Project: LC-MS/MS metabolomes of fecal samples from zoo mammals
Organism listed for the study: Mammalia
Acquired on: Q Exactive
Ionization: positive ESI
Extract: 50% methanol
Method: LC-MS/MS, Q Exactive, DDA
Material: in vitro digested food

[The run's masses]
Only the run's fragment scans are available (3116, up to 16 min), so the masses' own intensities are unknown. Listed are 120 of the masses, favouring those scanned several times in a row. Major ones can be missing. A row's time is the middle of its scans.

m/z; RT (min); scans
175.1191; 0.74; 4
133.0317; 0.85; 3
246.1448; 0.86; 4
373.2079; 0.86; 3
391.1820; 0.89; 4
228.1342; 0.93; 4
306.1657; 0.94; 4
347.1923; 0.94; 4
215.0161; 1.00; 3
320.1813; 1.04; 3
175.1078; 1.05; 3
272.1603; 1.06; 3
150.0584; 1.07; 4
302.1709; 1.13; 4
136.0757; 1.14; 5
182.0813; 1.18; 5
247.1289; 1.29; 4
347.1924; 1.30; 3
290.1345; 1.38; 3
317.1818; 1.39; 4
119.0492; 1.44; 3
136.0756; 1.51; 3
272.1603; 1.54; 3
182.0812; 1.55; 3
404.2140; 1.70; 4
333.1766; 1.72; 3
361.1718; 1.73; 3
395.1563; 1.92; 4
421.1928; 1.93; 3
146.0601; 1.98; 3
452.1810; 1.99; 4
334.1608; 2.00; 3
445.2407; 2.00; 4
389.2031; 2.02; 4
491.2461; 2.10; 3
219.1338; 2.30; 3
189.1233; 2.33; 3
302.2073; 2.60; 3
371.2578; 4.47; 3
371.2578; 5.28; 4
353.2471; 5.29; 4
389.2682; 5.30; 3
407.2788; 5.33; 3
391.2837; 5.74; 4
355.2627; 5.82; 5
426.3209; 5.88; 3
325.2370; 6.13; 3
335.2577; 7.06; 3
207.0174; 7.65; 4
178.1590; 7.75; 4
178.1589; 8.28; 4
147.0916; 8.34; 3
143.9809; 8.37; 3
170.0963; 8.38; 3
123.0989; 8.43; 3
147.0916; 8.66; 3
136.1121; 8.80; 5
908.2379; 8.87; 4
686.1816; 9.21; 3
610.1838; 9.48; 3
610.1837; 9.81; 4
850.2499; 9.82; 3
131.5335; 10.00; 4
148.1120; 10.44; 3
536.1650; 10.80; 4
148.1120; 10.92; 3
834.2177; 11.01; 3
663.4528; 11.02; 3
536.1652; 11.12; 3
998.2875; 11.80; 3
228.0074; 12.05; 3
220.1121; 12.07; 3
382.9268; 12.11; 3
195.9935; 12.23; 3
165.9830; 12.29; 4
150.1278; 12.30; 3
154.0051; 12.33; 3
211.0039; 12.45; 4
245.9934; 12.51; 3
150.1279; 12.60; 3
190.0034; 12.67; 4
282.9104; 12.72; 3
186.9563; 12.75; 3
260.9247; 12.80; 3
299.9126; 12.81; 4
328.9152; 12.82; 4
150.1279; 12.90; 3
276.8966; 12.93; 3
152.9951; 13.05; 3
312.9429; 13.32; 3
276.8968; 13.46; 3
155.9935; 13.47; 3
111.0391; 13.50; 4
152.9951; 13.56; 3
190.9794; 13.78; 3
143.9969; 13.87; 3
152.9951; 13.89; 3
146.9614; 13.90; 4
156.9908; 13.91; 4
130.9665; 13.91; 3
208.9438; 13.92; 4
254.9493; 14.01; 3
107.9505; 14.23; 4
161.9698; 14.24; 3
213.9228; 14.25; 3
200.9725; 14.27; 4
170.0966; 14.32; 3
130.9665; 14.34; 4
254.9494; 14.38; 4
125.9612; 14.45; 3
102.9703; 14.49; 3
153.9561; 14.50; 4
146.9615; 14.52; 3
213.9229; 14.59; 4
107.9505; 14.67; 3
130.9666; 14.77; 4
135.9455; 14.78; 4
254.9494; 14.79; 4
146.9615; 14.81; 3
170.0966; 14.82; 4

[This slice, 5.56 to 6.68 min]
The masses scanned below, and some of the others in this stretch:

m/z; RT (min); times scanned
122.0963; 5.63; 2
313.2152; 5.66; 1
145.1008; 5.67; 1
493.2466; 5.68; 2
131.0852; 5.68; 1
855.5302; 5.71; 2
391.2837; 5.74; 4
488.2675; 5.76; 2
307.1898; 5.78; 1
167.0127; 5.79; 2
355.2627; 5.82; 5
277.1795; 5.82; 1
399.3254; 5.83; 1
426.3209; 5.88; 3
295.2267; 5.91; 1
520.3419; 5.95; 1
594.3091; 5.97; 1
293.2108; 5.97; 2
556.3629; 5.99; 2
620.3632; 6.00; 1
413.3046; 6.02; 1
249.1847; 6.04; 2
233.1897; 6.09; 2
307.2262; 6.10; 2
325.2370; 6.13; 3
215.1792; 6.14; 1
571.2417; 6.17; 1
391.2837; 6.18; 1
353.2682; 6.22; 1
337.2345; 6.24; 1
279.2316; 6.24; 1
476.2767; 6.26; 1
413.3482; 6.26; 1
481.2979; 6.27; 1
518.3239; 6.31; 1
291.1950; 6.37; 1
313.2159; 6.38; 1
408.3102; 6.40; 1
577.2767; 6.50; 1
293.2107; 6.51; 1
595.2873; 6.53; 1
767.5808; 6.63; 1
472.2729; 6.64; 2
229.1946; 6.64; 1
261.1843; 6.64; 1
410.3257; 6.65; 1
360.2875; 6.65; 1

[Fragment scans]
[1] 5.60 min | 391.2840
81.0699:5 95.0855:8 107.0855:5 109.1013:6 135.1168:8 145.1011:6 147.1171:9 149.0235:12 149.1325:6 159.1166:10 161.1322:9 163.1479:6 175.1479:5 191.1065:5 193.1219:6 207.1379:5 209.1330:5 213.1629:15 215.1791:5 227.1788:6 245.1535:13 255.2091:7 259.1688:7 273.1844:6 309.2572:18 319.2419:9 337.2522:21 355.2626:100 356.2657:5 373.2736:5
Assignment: C24H39O4+; most likely C24H38O4 as [M+H]+. No structure assigned.
Peak formulas, by exact mass:
- 81.0699: C6H9+
- 95.0855: C7H11+
- 107.0855: C8H11+
- 109.1013: C8H13+
- 135.1168: C10H15+
- 145.1011: C11H13+
- 147.1171: C11H15+
- 149.0235: C8H5O3+
- 149.1325: C11H17+
- 159.1166: C12H15+
- 161.1322: C12H17+
- 163.1479: C12H19+
- 175.1479: C13H19+
- 191.1065: C12H15O2+
- 193.1219: C12H17O2+
- 207.1379: C13H19O2+
- 209.1330: C16H17+
- 213.1629: C16H21+
- 215.1791: C16H23+
- 227.1788: C17H23+
- 245.1535: C16H21O2+
- 259.1688: C17H23O2+
- 273.1844: C18H25O2+
- 309.2572: C23H33+
- 319.2419: C24H31+
- 337.2522: C24H33O+ (loss of 3 H2O)
- 355.2626: C24H35O2+ (loss of 2 H2O)
- 373.2736: C24H37O3+ (loss of H2O)
Structure candidates for C24H38O4 [M+H]+, most likely first:
- 3alpha,12beta-Dihydroxy-5beta-chol-9(11)-en-24-oic Acid, CC(CCC(=O)O)C1CCC2C3CCC4CC(O)CCC4(C)C3=CC(O)C12C 15%
- 3beta-Hydroxy-11-oxo-5beta-cholan-24-oic Acid, CC(CCC(=O)O)C1CCC2C3CCC4CC(O)CCC4(C)C3C(=O)CC12C 8%
- 3alpha,7beta-Dihydroxy-5beta-chol-22-en-24-oic Acid, CC(C=CC(=O)O)C1CCC2C3C(O)CC4CC(O)CCC4(C)C3CCC12C 6%
- 7beta-Hydroxy-12-oxo-5beta-cholan-24-oic Acid, CC(CCC(=O)O)C1CCC2C3C(O)CC4CCCCC4(C)C3CC(=O)C12C 5%
- 3beta,6beta-Dihydroxychol-4-en-24-oic Acid, CC(CCC(=O)O)C1CCC2C3CC(O)C4=CC(O)CCC4(C)C3CCC12C 4%
- not listed 62%

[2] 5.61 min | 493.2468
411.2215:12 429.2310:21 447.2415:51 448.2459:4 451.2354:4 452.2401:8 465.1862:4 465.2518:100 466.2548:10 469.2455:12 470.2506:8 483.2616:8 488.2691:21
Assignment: Mass differences fit CO to 465.2518, CH2O2 to 447.2415, CH2O2 + H2O to 429.2310.

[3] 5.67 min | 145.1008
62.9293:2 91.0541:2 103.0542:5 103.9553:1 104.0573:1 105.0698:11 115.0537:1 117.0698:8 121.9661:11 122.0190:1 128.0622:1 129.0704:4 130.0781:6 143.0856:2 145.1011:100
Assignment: The ion is C11H13+.
Peak formulas, by exact mass:
- 91.0541: C7H7+ (loss of C4H6)
- 103.0542: C8H7+ (loss of C3H6)
- 105.0698: C8H9+ (loss of C3H4)
- 115.0537: C9H7+ (loss of C2H6)
- 117.0698: C9H9+ (loss of C2H4)
- 129.0704: C10H9+ (loss of CH4)
- 130.0781: C10H10+•
- 145.1011: C11H13+ precursor

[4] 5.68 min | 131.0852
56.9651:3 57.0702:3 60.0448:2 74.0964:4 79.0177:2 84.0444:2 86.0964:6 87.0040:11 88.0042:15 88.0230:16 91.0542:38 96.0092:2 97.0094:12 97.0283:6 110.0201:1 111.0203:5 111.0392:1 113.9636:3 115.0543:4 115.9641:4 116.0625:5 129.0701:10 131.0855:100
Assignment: Fragments with one fitting formula: 129.0701 C10H9+, 115.0543 C9H7+, 91.0542 C7H7+, 57.0702 C4H9+. Commonly read as 91.0542 (benzyl or tropylium), though other structures fit.

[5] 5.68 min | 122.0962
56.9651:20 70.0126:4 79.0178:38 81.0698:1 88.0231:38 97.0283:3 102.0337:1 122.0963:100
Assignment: Ion formula probably C8H12N+. Possibly formed in the source.

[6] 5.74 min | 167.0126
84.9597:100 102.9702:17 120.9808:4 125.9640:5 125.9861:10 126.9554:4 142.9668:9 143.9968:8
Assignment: Reads as inorganic or metal-containing ion.

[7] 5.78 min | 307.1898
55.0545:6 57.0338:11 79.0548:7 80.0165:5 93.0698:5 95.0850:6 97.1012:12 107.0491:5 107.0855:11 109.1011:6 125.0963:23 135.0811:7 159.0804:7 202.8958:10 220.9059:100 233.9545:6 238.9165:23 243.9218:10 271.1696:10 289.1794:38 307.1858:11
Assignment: Ion formula probably C18H27O4+. Some main peaks are unassigned, so the spectrum may be mixed.

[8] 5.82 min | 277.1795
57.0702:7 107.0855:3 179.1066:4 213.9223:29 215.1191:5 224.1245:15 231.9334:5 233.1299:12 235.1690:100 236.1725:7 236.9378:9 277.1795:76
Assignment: Ion formula probably C17H25O3+. This scan alone may not settle the call.
Peak formulas, by exact mass:
- 57.0702: C4H9+
- 235.1690: C15H23O2+ (loss of C2H2O)
- 277.1795: C17H25O3+ precursor
Structure candidates for C17H24O3 [M+H]+, most likely first:
- (2,6-ditert-butyl-4-formylphenyl) acetate, CC(=O)Oc1c(C(C)(C)C)cc(C=O)cc1C(C)(C)C 8%
- C=C(C)Cc1c(O)cc(C(C)(C)C)c(OC(C)=O)c1C 5%
- (4-methyl-2-octanoylphenyl) acetate, CCCCCCCC(=O)c1cc(C)ccc1OC(C)=O 3%
- not listed 84%

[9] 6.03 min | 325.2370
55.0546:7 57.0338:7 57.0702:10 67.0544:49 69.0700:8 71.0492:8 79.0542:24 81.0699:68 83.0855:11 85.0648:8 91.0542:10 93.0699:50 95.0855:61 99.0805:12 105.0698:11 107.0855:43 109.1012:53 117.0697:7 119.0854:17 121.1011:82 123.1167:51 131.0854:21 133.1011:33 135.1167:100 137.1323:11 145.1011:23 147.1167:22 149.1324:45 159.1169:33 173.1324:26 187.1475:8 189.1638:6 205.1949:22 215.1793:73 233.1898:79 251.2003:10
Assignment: Probably MG 16:3, C19H32O4, as [M+H]+.
Peak formulas, by exact mass:
- 55.0546: C4H7+
- 57.0338: C3H5O+
- 57.0702: C4H9+
- 67.0544: C5H7+
- 69.0700: C5H9+
- 71.0492: C4H7O+
- 79.0542: C6H7+
- 81.0699: C6H9+
- 83.0855: C6H11+
- 85.0648: C5H9O+
- 91.0542: C7H7+
- 93.0699: C7H9+
- 95.0855: C7H11+
- 99.0805: C6H11O+
- 105.0698: C8H9+
- 107.0855: C8H11+
- 109.1012: C8H13+
- 117.0697: C9H9+
- 119.0854: C9H11+
- 121.1011: C9H13+
- 123.1167: C9H15+
- 131.0854: C10H11+
- 133.1011: C10H13+
- 135.1167: C10H15+
- 137.1323: C10H17+
- 145.1011: C11H13+
- 147.1167: C11H15+
- 149.1324: C11H17+
- 159.1169: C12H15+
- 173.1324: C13H17+
- 189.1638: C14H21+
- 205.1949: C15H25+
- 215.1793: C16H23+
- 233.1898: C16H25O+ (loss of C3H8O3)
- 251.2003: C16H27O2+ (loss of C3H6O2)

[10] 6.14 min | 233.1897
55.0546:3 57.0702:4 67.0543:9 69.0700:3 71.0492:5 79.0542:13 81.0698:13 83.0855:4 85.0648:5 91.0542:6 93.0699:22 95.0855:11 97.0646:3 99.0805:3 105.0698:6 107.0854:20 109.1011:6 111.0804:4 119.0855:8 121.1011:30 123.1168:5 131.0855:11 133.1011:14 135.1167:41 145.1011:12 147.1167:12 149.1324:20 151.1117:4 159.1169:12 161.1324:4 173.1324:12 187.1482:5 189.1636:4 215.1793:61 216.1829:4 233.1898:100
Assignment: The ion is C16H25O+.
Peak formulas, by exact mass:
- 55.0546: C4H7+
- 57.0702: C4H9+
- 67.0543: C5H7+
- 69.0700: C5H9+
- 71.0492: C4H7O+
- 79.0542: C6H7+
- 81.0698: C6H9+
- 83.0855: C6H11+
- 85.0648: C5H9O+
- 91.0542: C7H7+
- 93.0699: C7H9+
- 95.0855: C7H11+
- 97.0646: C6H9O+
- 99.0805: C6H11O+
- 105.0698: C8H9+
- 107.0854: C8H11+
- 109.1011: C8H13+
- 111.0804: C7H11O+
- 119.0855: C9H11+
- 121.1011: C9H13+
- 123.1168: C9H15+
- 131.0855: C10H11+
- 133.1011: C10H13+
- 135.1167: C10H15+ (loss of C6H10O)
- 145.1011: C11H13+ (loss of C5H12O)
- 147.1167: C11H15+ (loss of C5H10O)
- 149.1324: C11H17+ (loss of C5H8O)
- 151.1117: C10H15O+ (loss of C6H10)
- 159.1169: C12H15+ (loss of C4H10O)
- 161.1324: C12H17+ (loss of C4H8O)
- 173.1324: C13H17+ (loss of C3H8O)
- 187.1482: C14H19+ (loss of C2H6O)
- 189.1636: C14H21+ (loss of C2H4O)
- 215.1793: C16H23+ (loss of H2O)
- 233.1898: C16H25O+ precursor

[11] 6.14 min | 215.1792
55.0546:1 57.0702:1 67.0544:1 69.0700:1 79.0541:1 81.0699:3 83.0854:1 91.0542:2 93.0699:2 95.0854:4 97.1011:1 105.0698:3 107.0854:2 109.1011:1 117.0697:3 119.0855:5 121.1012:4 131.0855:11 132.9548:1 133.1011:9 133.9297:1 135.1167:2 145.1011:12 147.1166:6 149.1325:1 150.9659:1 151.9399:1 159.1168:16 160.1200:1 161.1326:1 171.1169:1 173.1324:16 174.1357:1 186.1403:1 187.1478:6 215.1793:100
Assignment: The ion is C16H23+.
Peak formulas, by exact mass:
- 55.0546: C4H7+
- 67.0544: C5H7+
- 69.0700: C5H9+
- 79.0541: C6H7+
- 81.0699: C6H9+
- 83.0854: C6H11+
- 91.0542: C7H7+
- 93.0699: C7H9+
- 95.0854: C7H11+
- 105.0698: C8H9+
- 107.0854: C8H11+
- 109.1011: C8H13+
- 117.0697: C9H9+ (loss of C7H14)
- 119.0855: C9H11+ (loss of C7H12)
- 121.1012: C9H13+ (loss of C7H10)
- 131.0855: C10H11+ (loss of C6H12)
- 133.1011: C10H13+ (loss of C6H10)
- 135.1167: C10H15+ (loss of C6H8)
- 145.1011: C11H13+ (loss of C5H10)
- 147.1166: C11H15+ (loss of C5H8)
- 149.1325: C11H17+ (loss of C5H6)
- 159.1168: C12H15+ (loss of C4H8)
- 161.1326: C12H17+ (loss of C4H6)
- 171.1169: C13H15+ (loss of C3H8)
- 173.1324: C13H17+ (loss of C3H6)
- 187.1478: C14H19+ (loss of C2H4)
- 215.1793: C16H23+ precursor

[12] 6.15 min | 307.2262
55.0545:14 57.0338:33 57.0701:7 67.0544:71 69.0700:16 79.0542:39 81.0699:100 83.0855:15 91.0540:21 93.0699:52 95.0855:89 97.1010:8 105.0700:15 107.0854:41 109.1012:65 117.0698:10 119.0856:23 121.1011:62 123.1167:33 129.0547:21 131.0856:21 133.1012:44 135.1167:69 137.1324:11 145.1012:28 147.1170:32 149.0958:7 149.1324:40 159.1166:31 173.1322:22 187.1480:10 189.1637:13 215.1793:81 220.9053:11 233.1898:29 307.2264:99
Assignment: Comes out with scan 9, and together they fit one molecule, C19H32O4, as [M+H]+ there and [M+H-H2O]+ here. That would make the ion C19H31O3+.
Peak formulas, by exact mass:
- 55.0545: C4H7+
- 57.0338: C3H5O+
- 57.0701: C4H9+
- 67.0544: C5H7+
- 69.0700: C5H9+
- 79.0542: C6H7+
- 81.0699: C6H9+
- 83.0855: C6H11+
- 91.0540: C7H7+
- 93.0699: C7H9+
- 95.0855: C7H11+
- 97.1010: C7H13+
- 105.0700: C8H9+
- 107.0854: C8H11+
- 109.1012: C8H13+
- 117.0698: C9H9+
- 119.0856: C9H11+
- 121.1011: C9H13+
- 123.1167: C9H15+
- 129.0547: C6H9O3+
- 131.0856: C10H11+
- 133.1012: C10H13+
- 135.1167: C10H15+
- 137.1324: C10H17+
- 145.1012: C11H13+
- 147.1170: C11H15+
- 149.0958: C10H13O+
- 149.1324: C11H17+
- 159.1166: C12H15+
- 173.1322: C13H17+
- 187.1480: C14H19+
- 189.1637: C14H21+
- 215.1793: C16H23+ (loss of C3H8O3)
- 233.1898: C16H25O+ (loss of C3H6O2)
- 307.2264: C19H31O3+ precursor

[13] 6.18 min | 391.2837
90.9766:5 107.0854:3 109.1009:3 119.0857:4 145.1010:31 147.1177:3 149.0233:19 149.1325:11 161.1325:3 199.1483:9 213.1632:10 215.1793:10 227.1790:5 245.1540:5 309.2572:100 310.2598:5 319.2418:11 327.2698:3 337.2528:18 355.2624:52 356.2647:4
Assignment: Tentative: 12-Ketolithocholic acid (C24H38O4, [M+H]+), CC(CCC(=O)O)C1CCC2C3CCC4CC(O)CCC4(C)C3CC(=O)C12C, or a close isomer.
Peak formulas, by exact mass:
- 107.0854: C8H11+
- 109.1009: C8H13+
- 119.0857: C9H11+
- 145.1010: C11H13+
- 147.1177: C11H15+
- 149.0233: C8H5O3+
- 149.1325: C11H17+
- 161.1325: C12H17+
- 199.1483: C15H19+
- 213.1632: C16H21+
- 215.1793: C16H23+
- 227.1790: C17H23+
- 245.1540: C16H21O2+
- 309.2572: C23H33+
- 319.2418: C24H31+
- 337.2528: C24H33O+ (loss of 3 H2O)
- 355.2624: C24H35O2+ (loss of 2 H2O)

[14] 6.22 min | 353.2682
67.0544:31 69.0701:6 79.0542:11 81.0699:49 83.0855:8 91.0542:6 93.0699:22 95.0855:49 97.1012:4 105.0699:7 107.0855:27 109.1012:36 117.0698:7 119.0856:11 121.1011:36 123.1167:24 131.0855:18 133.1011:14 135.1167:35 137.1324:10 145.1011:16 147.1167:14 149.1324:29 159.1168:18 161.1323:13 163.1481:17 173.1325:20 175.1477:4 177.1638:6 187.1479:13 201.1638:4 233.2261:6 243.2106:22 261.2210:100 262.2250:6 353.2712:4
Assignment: Lipid MG 18:3 (C21H36O4, [M+H]+); chains and positions are not fixed.
Peak formulas, by exact mass:
- 67.0544: C5H7+
- 69.0701: C5H9+
- 79.0542: C6H7+
- 81.0699: C6H9+
- 83.0855: C6H11+
- 91.0542: C7H7+
- 93.0699: C7H9+
- 95.0855: C7H11+
- 105.0699: C8H9+
- 107.0855: C8H11+
- 109.1012: C8H13+
- 117.0698: C9H9+
- 119.0856: C9H11+
- 121.1011: C9H13+
- 123.1167: C9H15+
- 131.0855: C10H11+
- 133.1011: C10H13+
- 135.1167: C10H15+
- 137.1324: C10H17+
- 145.1011: C11H13+
- 147.1167: C11H15+
- 149.1324: C11H17+
- 159.1168: C12H15+
- 161.1323: C12H17+
- 163.1481: C12H19+
- 173.1325: C13H17+
- 175.1477: C13H19+
- 177.1638: C13H21+
- 187.1479: C14H19+
- 233.2261: C17H29+
- 243.2106: C18H27+
- 261.2210: C18H29O+ (loss of C3H8O3)
- 353.2712: C21H37O4+ precursor

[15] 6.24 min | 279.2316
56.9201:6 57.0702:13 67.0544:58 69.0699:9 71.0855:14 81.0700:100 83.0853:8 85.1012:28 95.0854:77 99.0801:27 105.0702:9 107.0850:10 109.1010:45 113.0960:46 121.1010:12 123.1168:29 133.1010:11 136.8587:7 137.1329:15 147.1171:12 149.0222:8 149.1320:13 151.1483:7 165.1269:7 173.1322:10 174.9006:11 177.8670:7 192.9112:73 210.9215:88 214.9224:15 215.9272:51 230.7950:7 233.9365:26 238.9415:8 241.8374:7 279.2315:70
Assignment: The ion is C18H31O2+.
Peak formulas, by exact mass:
- 57.0702: C4H9+
- 67.0544: C5H7+
- 69.0699: C5H9+
- 71.0855: C5H11+
- 81.0700: C6H9+
- 83.0853: C6H11+
- 85.1012: C6H13+
- 95.0854: C7H11+
- 99.0801: C6H11O+
- 105.0702: C8H9+
- 107.0850: C8H11+
- 109.1010: C8H13+
- 113.0960: C7H13O+
- 121.1010: C9H13+
- 123.1168: C9H15+
- 133.1010: C10H13+
- 137.1329: C10H17+
- 147.1171: C11H15+
- 149.1320: C11H17+
- 151.1483: C11H19+
- 165.1269: C11H17O+
- 279.2315: C18H31O2+ precursor

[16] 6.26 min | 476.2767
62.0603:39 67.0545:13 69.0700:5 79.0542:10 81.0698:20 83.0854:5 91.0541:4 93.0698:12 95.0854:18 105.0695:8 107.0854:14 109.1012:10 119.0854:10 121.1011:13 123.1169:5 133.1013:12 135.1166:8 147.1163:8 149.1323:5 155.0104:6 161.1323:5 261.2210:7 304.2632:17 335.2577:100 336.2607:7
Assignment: LPE 18:3, C23H42NO7P, [M+H]+; lysophosphatidylethanolamine by its class-specific fragments. Double-bond position and branching are not determined.
Peak formulas, by exact mass:
- 62.0603: C2H8NO+
- 67.0545: C5H7+
- 69.0700: C5H9+
- 79.0542: C6H7+
- 81.0698: C6H9+
- 83.0854: C6H11+
- 91.0541: C7H7+
- 93.0698: C7H9+
- 95.0854: C7H11+
- 105.0695: C8H9+
- 107.0854: C8H11+
- 109.1012: C8H13+
- 119.0854: C9H11+
- 121.1011: C9H13+
- 123.1169: C9H15+
- 133.1013: C10H13+
- 135.1166: C10H15+
- 147.1163: C11H15+
- 149.1323: C11H17+
- 155.0104: C3H8O5P+
- 161.1323: C12H17+
- 261.2210: C18H29O+
- 304.2632: C20H34NO+
- 335.2577: C21H35O3+

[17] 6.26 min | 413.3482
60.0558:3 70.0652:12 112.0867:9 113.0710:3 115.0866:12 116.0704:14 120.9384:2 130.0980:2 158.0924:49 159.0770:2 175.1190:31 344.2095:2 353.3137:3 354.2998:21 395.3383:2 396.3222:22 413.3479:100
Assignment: Putatively C16:0 N-Acyl Arginine (C22H44N4O3, [M+H]+): CCCCCCCCCCCCCCCC(=O)NC(CCCN=C(N)N)C(=O)O Chain isomers are possible.
Peak formulas, by exact mass:
- 70.0652: C4H8N+
- 112.0867: C5H10N3+
- 113.0710: C5H9N2O+
- 115.0866: C5H11N2O+
- 116.0704: C5H10NO2+
- 130.0980: C5H12N3O+
- 158.0924: C6H12N3O2+
- 159.0770: C6H11N2O3+
- 175.1190: C6H15N4O2+
- 354.2998: C21H40NO3+ (loss of CH5N3)
- 395.3383: C22H43N4O2+ (loss of H2O)
- 396.3222: C22H42N3O3+ (loss of NH3)
- 413.3479: C22H45N4O3+ precursor

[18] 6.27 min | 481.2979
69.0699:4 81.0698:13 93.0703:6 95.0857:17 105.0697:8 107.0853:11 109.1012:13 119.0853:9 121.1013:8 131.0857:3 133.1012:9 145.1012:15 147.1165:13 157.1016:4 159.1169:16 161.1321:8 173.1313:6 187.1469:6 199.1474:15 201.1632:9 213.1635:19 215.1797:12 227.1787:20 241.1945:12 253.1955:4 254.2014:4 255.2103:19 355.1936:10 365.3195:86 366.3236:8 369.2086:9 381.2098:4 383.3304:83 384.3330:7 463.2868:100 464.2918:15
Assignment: Level 3: related to the [M+H-2H2O]+ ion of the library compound, CC(CCCC(C)(O)COS(=O)(=O)O)C1CCC2C3C(O)CC4CC(O)CCC4(C)C3CC(O)C12C, with -O (-15.9949 Da). That gives C27H45O5S+. The link is tentative.
Peak formulas, by exact mass:
- 105.0697: C8H9+
- 107.0853: C8H11+
- 109.1012: C8H13+
- 119.0853: C9H11+
- 121.1013: C9H13+
- 131.0857: C10H11+
- 133.1012: C10H13+
- 145.1012: C11H13+
- 147.1165: C11H15+
- 157.1016: C12H13+
- 159.1169: C12H15+
- 161.1321: C12H17+
- 199.1474: C15H19+
- 201.1632: C15H21+
- 213.1635: C16H21+
- 215.1797: C16H23+
- 227.1787: C17H23+
- 241.1945: C18H25+
- 253.1955: C19H25+
- 255.2103: C19H27+
- 383.3304: C27H43O+ (loss of H2O4S)
- 463.2868: C27H43O4S+ (loss of H2O)

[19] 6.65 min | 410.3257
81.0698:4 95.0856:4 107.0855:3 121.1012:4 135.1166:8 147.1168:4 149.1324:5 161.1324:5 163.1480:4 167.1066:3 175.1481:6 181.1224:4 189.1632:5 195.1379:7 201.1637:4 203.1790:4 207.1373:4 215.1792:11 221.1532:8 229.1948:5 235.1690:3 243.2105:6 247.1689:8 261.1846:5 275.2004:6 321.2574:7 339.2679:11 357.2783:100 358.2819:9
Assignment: [M+NH4]+ of C24H40O4: ChenoDeoxyCholic acid, CC(CCC(=O)O)C1CCC2C3C(O)CC4CC(O)CCC4(C)C3CCC12C, or an isomer much like it. Class: Steroids and steroid derivatives.
Peak formulas, by exact mass:
- 81.0698: C6H9+
- 135.1166: C10H15+
- 147.1168: C11H15+
- 149.1324: C11H17+
- 161.1324: C12H17+
- 163.1480: C12H19+
- 175.1481: C13H19+
- 181.1224: C11H17O2+
- 189.1632: C14H21+
- 195.1379: C12H19O2+
- 203.1790: C15H23+
- 215.1792: C16H23+
- 221.1532: C14H21O2+
- 321.2574: C24H33+
- 339.2679: C24H35O+
- 357.2783: C24H37O2+ (loss of 2 H2O + NH3)

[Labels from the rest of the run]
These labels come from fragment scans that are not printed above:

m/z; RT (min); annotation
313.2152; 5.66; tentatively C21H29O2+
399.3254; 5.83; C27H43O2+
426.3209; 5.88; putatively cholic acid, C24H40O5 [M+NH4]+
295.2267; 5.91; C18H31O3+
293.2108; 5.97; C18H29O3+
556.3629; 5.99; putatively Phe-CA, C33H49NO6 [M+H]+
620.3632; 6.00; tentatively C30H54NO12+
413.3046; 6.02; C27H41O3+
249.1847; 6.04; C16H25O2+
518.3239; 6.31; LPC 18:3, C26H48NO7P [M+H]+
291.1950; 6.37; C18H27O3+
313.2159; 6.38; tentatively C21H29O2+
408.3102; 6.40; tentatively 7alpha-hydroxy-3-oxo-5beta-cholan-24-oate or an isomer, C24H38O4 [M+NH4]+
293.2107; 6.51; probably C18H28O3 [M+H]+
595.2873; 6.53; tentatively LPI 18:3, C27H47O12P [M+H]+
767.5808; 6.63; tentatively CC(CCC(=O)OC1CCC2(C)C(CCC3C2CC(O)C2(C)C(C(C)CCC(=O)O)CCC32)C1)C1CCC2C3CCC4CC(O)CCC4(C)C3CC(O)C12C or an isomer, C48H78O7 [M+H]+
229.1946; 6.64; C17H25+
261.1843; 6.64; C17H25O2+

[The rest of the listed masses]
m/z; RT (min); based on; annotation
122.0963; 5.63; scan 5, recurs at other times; tentatively C8H12N+ (perhaps background, or a peak's tail)
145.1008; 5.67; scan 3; C11H13+
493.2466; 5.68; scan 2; unassigned
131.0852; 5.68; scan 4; unassigned
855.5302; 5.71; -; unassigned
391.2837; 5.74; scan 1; probably C24H38O4 [M+H]+
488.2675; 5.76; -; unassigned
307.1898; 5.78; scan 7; tentatively C18H27O4+ (the spectrum may be mixed)
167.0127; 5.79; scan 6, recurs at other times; probably an inorganic or metal-containing ion (perhaps background, or a peak's tail)
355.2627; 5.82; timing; probably [M+H-2H2O]+ of the molecule that gives 391.2837 (C24H38O4)
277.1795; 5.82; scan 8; tentatively C17H25O3+
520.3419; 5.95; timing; probably [M+H-2H2O]+ of the molecule that gives 556.3629 (putatively Phe-CA)
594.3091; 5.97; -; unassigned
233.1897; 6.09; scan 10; C16H25O+
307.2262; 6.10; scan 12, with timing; probably [M+H-H2O]+ of the molecule that gives 325.2370 (likely MG 16:3)
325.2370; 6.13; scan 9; likely MG 16:3, C19H32O4 [M+H]+
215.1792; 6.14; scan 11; C16H23+
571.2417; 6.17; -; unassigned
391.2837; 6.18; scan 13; tentatively 12-Ketolithocholic acid or an isomer, C24H38O4 [M+H]+
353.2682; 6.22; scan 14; MG 18:3, C21H36O4 [M+H]+
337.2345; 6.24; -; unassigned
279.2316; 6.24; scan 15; C18H31O2+
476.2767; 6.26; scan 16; LPE 18:3, C23H42NO7P [M+H]+
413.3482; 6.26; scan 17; putatively C16:0 N-Acyl Arginine or an isomer, C22H44N4O3 [M+H]+
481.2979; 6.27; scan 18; C27H45O5S+
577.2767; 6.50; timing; probably [M+H-H2O]+ of the molecule that gives 595.2873 (tentatively LPI 18:3)
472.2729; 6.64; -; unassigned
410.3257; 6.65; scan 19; ChenoDeoxyCholic acid or an isomer, C24H40O4 [M+NH4]+
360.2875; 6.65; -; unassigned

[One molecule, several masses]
- At 5.74 min, 2 masses probably come from one molecule, C24H38O4: 391.2837 [M+H]+ and 355.2627 [M+H-2H2O]+.
- At 5.99 min, 2 masses probably come from one molecule, putatively Phe-CA (C33H49NO6): 556.3629 [M+H]+ and 520.3419 [M+H-2H2O]+.
- At 6.13 min, 2 masses probably come from one molecule, likely MG 16:3 (C19H32O4): 325.2370 [M+H]+ and 307.2262 [M+H-H2O]+.
- At 6.53 min, 2 masses probably come from one molecule, tentatively LPI 18:3 (C27H47O12P): 595.2873 [M+H]+ and 577.2767 [M+H-H2O]+.